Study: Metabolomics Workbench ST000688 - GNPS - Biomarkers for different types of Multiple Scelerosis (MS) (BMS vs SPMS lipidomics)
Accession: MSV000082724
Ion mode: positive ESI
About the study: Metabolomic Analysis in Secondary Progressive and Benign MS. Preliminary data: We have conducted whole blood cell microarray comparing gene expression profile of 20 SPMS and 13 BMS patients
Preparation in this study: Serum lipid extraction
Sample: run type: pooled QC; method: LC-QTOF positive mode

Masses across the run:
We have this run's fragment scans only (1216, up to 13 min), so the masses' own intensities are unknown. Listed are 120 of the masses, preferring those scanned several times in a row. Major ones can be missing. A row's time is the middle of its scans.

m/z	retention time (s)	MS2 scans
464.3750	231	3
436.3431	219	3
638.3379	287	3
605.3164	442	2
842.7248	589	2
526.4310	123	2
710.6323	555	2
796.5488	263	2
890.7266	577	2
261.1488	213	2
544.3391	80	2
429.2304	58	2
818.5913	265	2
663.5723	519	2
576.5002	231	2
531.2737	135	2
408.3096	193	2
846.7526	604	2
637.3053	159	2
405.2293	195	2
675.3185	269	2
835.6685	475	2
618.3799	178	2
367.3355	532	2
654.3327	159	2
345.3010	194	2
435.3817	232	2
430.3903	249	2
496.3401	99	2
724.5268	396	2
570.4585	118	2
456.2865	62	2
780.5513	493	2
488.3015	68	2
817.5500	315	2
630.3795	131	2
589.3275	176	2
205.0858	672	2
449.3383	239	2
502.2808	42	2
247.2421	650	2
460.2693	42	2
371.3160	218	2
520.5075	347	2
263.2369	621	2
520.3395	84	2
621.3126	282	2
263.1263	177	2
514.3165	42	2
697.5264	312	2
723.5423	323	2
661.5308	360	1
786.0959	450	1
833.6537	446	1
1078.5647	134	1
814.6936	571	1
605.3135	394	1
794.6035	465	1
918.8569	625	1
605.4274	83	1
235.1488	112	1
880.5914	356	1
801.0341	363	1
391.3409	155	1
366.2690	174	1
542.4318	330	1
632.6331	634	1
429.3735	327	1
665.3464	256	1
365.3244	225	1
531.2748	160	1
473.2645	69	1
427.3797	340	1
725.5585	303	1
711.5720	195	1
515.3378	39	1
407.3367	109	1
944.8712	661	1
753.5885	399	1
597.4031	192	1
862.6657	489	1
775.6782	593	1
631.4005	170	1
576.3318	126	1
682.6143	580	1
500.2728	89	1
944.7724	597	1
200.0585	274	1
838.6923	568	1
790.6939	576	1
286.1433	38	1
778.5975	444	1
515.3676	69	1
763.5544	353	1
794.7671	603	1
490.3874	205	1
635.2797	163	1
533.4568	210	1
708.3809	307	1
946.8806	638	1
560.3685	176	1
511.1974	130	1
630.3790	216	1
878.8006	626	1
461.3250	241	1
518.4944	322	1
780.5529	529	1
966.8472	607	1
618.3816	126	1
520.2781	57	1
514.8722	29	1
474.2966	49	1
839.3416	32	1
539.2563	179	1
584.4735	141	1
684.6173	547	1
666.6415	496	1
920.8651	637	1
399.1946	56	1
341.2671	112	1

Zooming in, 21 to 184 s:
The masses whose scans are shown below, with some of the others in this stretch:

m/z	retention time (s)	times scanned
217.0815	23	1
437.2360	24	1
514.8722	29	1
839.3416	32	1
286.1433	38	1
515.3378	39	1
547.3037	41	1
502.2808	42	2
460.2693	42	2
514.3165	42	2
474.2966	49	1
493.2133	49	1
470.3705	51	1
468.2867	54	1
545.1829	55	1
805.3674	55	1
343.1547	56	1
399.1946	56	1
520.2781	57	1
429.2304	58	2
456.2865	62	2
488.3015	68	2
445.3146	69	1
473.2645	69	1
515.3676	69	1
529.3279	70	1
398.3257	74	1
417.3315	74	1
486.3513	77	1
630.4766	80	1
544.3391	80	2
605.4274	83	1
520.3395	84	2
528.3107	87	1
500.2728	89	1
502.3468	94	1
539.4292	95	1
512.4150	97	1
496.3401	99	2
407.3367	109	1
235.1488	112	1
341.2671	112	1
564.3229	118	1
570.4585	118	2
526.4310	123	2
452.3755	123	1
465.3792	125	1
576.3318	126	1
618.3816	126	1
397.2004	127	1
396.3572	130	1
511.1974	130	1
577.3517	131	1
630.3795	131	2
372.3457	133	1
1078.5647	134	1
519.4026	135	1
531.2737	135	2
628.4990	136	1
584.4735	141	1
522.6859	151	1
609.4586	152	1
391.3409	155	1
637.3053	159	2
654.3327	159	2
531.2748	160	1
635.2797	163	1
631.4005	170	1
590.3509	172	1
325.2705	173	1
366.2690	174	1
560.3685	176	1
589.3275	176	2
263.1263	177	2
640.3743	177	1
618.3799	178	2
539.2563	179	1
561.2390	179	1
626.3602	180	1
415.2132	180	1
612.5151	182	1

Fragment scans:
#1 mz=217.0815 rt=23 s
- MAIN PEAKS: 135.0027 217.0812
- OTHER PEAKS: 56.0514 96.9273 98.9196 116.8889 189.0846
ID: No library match. Tentative formulas, best first: C8H13N2O5+, score 0.09.

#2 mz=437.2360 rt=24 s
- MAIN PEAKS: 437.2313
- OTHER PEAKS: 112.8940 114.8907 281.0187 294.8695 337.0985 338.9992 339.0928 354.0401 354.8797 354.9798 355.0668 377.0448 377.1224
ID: Ion formula probably C18H38NaO10+. Another ion of the same compound would help confirm this.

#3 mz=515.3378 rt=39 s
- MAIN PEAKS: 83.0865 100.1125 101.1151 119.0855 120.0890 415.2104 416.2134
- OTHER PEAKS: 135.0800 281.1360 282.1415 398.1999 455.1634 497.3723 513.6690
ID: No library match. Formula: undetermined. Fragments with one fitting formula: 119.0855 C9H11+, 100.1125 C6H14N+, 83.0865 C6H11+.

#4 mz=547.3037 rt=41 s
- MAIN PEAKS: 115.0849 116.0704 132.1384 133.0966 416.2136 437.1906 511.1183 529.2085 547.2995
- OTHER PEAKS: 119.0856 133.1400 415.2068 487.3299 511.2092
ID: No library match. Formula: undetermined. Fragments with one fitting formula: 133.0966 C5H13N2O2+, 132.1384 C7H18NO+, 119.0856 C9H11+, 116.0704 C5H10NO2+.

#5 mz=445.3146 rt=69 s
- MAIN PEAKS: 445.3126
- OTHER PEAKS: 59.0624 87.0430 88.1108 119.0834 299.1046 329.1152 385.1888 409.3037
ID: The ion is C22H46NaO7+. Another ion of the same compound would help confirm this.

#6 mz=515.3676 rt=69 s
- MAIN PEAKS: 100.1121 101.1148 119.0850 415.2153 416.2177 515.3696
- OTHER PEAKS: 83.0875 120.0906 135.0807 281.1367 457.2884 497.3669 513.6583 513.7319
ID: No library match. Formula: undetermined. Fragments with one fitting formula: 119.0850 C9H11+, 100.1121 C6H14N+.

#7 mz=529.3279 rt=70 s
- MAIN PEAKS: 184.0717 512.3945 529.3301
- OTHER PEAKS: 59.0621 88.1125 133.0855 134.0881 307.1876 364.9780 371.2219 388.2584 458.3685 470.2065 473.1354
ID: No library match. Formula: undetermined. Fragments with one fitting formula: 88.1125 C5H14N+.

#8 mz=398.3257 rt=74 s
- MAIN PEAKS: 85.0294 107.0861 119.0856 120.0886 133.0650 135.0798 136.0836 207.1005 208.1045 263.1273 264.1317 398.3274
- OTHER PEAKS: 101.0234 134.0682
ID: Ion formula probably C23H44NO4+. Confidence 0.57.

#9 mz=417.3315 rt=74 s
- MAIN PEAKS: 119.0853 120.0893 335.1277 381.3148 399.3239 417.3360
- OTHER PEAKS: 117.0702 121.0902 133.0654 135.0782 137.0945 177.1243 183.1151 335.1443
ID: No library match. Tentative formulas, best first: C22H45N2O5+, score 0.53. Top candidate: [M+H]+ of C22H44N2O5. Fragments with one fitting formula: 119.0853 C9H11+, 117.0702 C9H9+.

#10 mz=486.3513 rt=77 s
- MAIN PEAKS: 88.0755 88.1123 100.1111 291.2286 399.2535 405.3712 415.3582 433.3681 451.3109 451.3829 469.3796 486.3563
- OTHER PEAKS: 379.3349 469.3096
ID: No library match. Formula: undetermined. Mass differences fit H2O + NH3 to 451.3109. Fragments with one fitting formula: 100.1111 C6H14N+, 88.1123 C5H14N+, 88.0755 C4H10NO+.

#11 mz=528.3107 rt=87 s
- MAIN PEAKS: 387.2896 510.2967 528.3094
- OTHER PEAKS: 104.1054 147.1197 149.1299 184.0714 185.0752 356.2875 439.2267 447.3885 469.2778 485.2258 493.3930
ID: Ion formula probably C27H47NO7P+. Confidence 0.86. Class: Glycerophospholipids.

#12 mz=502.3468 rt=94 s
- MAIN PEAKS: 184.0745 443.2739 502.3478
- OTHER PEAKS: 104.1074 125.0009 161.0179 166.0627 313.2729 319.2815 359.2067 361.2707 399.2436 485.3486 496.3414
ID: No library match. Formula: undetermined. Mass differences fit C3H9N to 443.2739. Fragments with one fitting formula: 104.1074 C5H14NO+.

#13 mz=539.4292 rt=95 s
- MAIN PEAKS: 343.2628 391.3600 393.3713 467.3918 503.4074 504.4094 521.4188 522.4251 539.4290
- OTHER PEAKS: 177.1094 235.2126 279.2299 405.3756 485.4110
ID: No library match. Formula: undetermined. Mass differences fit H2O to 521.4188, 2 H2O to 503.4074, C6H10O4 to 393.3713.

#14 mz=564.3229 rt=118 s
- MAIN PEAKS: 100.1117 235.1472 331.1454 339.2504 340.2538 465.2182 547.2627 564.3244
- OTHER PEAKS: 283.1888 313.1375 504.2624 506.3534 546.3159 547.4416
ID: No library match. Formula: undetermined. Fragments with one fitting formula: 100.1117 C6H14N+.

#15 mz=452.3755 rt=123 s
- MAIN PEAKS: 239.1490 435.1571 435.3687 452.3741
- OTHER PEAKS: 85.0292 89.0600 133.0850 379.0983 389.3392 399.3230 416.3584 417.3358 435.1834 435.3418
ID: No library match. Formula: undetermined. Mass differences fit H2O + NH3 to 417.3358. Fragments with one fitting formula: 89.0600 C4H9O2+, 85.0292 C4H5O2+. Often a marker: 89.0600 (polyethylene glycol unit); isomers are possible.

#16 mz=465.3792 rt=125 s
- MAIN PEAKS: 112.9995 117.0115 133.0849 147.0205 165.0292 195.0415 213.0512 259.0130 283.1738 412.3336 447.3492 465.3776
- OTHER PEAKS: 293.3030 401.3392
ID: The ion is C25H53O7+. Another ion of the same compound would help confirm this.

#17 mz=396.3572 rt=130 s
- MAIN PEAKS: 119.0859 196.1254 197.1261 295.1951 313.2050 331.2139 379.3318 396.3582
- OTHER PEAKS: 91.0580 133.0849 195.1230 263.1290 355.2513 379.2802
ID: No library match. Formula: undetermined. Mass differences fit NH3 to 379.3318. Fragments with one fitting formula: 119.0859 C9H11+.

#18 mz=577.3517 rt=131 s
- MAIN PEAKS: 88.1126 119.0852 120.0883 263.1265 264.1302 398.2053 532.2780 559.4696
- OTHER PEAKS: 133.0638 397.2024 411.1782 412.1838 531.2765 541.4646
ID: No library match. Formula: undetermined. Fragments with one fitting formula: 119.0852 C9H11+, 88.1126 C5H14N+.

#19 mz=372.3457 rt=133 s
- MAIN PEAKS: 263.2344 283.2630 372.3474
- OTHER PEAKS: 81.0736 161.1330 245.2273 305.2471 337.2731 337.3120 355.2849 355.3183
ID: Ion formula probably C22H46NO3+. This scan alone may not settle the call. Confidence 0.83.
Chance of each structure for C22H46NO3 [M]+: 2-hexadecanoyloxyethyl-(2-hydroxyethyl)-dimethylazanium, CCCCCCCCCCCCCCCC(=O)OCC[N+](C)(C)CCO, p=0.26; none of these, p=0.74

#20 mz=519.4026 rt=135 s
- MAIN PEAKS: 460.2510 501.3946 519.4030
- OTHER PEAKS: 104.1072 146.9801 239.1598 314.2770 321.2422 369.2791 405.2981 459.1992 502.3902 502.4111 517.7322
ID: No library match. Formula: undetermined. Fragments with one fitting formula: 104.1072 C5H14NO+.

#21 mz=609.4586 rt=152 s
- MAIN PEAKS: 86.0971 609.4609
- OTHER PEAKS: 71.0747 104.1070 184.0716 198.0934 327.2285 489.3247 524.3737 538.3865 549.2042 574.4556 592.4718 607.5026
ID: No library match. Formula: undetermined. Fragments with one fitting formula: 104.1070 C5H14NO+, 86.0971 C5H12N+.

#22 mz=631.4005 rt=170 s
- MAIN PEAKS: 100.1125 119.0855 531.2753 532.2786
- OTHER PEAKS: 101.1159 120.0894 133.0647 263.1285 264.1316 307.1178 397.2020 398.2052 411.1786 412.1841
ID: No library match. Formula: undetermined. Fragments with one fitting formula: 119.0855 C9H11+, 100.1125 C6H14N+.

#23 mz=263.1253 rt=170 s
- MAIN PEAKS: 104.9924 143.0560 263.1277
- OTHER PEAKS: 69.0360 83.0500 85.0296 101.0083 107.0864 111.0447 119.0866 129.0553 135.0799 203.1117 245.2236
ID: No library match. Formula: undetermined. Fragments with one fitting formula: 119.0866 C9H11+, 111.0447 C6H7O2+, 107.0864 C8H11+, 85.0296 C4H5O2+, 83.0500 C5H7O+.

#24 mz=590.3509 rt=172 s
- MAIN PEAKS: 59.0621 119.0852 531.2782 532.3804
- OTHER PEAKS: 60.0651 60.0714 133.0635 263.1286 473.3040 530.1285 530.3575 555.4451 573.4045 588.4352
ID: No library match. Formula: undetermined. Mass differences fit C3H9N to 531.2782. Fragments with one fitting formula: 119.0852 C9H11+.

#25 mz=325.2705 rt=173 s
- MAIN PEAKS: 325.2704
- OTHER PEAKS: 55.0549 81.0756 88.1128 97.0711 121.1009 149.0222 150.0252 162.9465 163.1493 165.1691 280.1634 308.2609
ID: The ion is C18H38NaO3+. Another ion of the same compound would help confirm this.

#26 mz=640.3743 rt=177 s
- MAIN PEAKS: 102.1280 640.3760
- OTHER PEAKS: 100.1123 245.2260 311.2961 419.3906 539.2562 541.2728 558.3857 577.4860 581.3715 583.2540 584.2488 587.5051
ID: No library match. Formula: undetermined. Fragments with one fitting formula: 102.1280 C6H16N+, 100.1123 C6H14N+.

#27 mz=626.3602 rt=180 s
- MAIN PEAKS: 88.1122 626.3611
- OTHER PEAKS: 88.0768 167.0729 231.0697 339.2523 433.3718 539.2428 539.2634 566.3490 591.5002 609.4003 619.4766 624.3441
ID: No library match. Formula: undetermined. Fragments with one fitting formula: 88.1122 C5H14N+, 88.0768 C4H10NO+.

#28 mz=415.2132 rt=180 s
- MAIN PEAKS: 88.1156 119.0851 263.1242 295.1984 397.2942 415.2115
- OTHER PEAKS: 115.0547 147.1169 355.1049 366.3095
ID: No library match. Formula: undetermined. Fragments with one fitting formula: 147.1169 C11H15+, 119.0851 C9H11+, 115.0547 C9H7+.

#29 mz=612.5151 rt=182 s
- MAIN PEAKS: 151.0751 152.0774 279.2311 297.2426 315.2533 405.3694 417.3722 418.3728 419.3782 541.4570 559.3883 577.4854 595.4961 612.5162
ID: Ion formula probably C36H70NO6+. Confidence 0.54.

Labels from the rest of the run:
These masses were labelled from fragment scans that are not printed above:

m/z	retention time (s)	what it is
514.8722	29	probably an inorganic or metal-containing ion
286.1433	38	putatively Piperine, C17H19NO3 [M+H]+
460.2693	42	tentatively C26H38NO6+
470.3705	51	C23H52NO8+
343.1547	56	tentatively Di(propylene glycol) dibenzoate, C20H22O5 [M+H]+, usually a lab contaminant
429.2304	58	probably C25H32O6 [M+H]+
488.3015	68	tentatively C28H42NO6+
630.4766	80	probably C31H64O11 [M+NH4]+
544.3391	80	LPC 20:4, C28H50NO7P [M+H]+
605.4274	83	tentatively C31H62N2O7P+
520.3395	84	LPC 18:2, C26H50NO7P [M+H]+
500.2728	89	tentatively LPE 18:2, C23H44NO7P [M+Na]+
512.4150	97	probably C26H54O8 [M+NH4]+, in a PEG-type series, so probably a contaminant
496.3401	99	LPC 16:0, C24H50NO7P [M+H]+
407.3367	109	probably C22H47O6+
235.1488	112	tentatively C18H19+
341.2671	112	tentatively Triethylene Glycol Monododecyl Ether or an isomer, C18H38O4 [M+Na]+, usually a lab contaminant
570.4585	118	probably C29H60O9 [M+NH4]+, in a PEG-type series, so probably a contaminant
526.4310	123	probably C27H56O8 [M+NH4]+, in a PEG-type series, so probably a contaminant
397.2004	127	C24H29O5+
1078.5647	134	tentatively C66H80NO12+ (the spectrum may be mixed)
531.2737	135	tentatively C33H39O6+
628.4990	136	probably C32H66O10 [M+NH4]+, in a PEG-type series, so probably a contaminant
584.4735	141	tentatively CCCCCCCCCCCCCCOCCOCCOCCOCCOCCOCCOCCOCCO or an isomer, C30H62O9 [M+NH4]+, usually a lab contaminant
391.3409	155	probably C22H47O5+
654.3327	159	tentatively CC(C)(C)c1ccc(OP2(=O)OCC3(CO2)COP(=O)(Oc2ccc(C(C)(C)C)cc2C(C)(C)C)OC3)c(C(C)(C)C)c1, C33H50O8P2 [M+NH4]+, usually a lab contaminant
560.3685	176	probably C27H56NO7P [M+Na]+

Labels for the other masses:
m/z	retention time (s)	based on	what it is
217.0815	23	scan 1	not assigned
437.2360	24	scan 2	tentatively C18H38NaO10+
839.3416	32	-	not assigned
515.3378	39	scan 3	not assigned
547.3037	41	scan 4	not assigned
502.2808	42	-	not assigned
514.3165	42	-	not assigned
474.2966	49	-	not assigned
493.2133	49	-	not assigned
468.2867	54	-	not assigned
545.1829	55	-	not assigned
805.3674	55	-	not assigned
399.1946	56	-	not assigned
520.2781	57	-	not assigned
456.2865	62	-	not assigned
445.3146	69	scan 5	probably C22H46NaO7+
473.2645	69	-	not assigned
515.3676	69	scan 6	not assigned
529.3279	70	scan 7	not assigned
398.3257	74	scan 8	tentatively C23H44NO4+
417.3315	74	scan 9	not assigned
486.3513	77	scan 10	not assigned
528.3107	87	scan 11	tentatively C27H47NO7P+
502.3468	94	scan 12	not assigned
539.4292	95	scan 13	not assigned
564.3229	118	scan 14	not assigned
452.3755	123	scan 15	not assigned
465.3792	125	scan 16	probably C25H53O7+
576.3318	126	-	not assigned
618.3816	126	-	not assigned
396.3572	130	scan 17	not assigned
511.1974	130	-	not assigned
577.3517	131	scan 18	not assigned
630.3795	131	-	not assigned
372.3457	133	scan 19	tentatively C22H46NO3+
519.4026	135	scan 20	not assigned
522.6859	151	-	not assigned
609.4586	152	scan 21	not assigned
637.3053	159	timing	probably [M+H]+ of the molecule that gives 654.3327 (C33H50O8P2), usually a lab contaminant
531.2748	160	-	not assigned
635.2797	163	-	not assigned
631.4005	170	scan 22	not assigned
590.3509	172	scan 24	not assigned
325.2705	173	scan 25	probably C18H38NaO3+
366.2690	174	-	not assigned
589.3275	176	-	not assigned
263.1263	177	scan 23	not assigned
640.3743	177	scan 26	not assigned
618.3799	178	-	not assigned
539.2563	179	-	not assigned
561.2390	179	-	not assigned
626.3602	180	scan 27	not assigned
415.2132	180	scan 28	not assigned
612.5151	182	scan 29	tentatively C36H70NO6+

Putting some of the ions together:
- At 159 s, 2 masses probably come from one molecule, tentatively CC(C)(C)c1ccc(OP2(=O)OCC3(CO2)COP(=O)(Oc2ccc(C(C)(C)C)cc2C(C)(C)C)OC3)c(C(C)(C)C)c1 (C33H50O8P2), usually a lab contaminant: 654.3327 [M+NH4]+ and 637.3053 [M+H]+.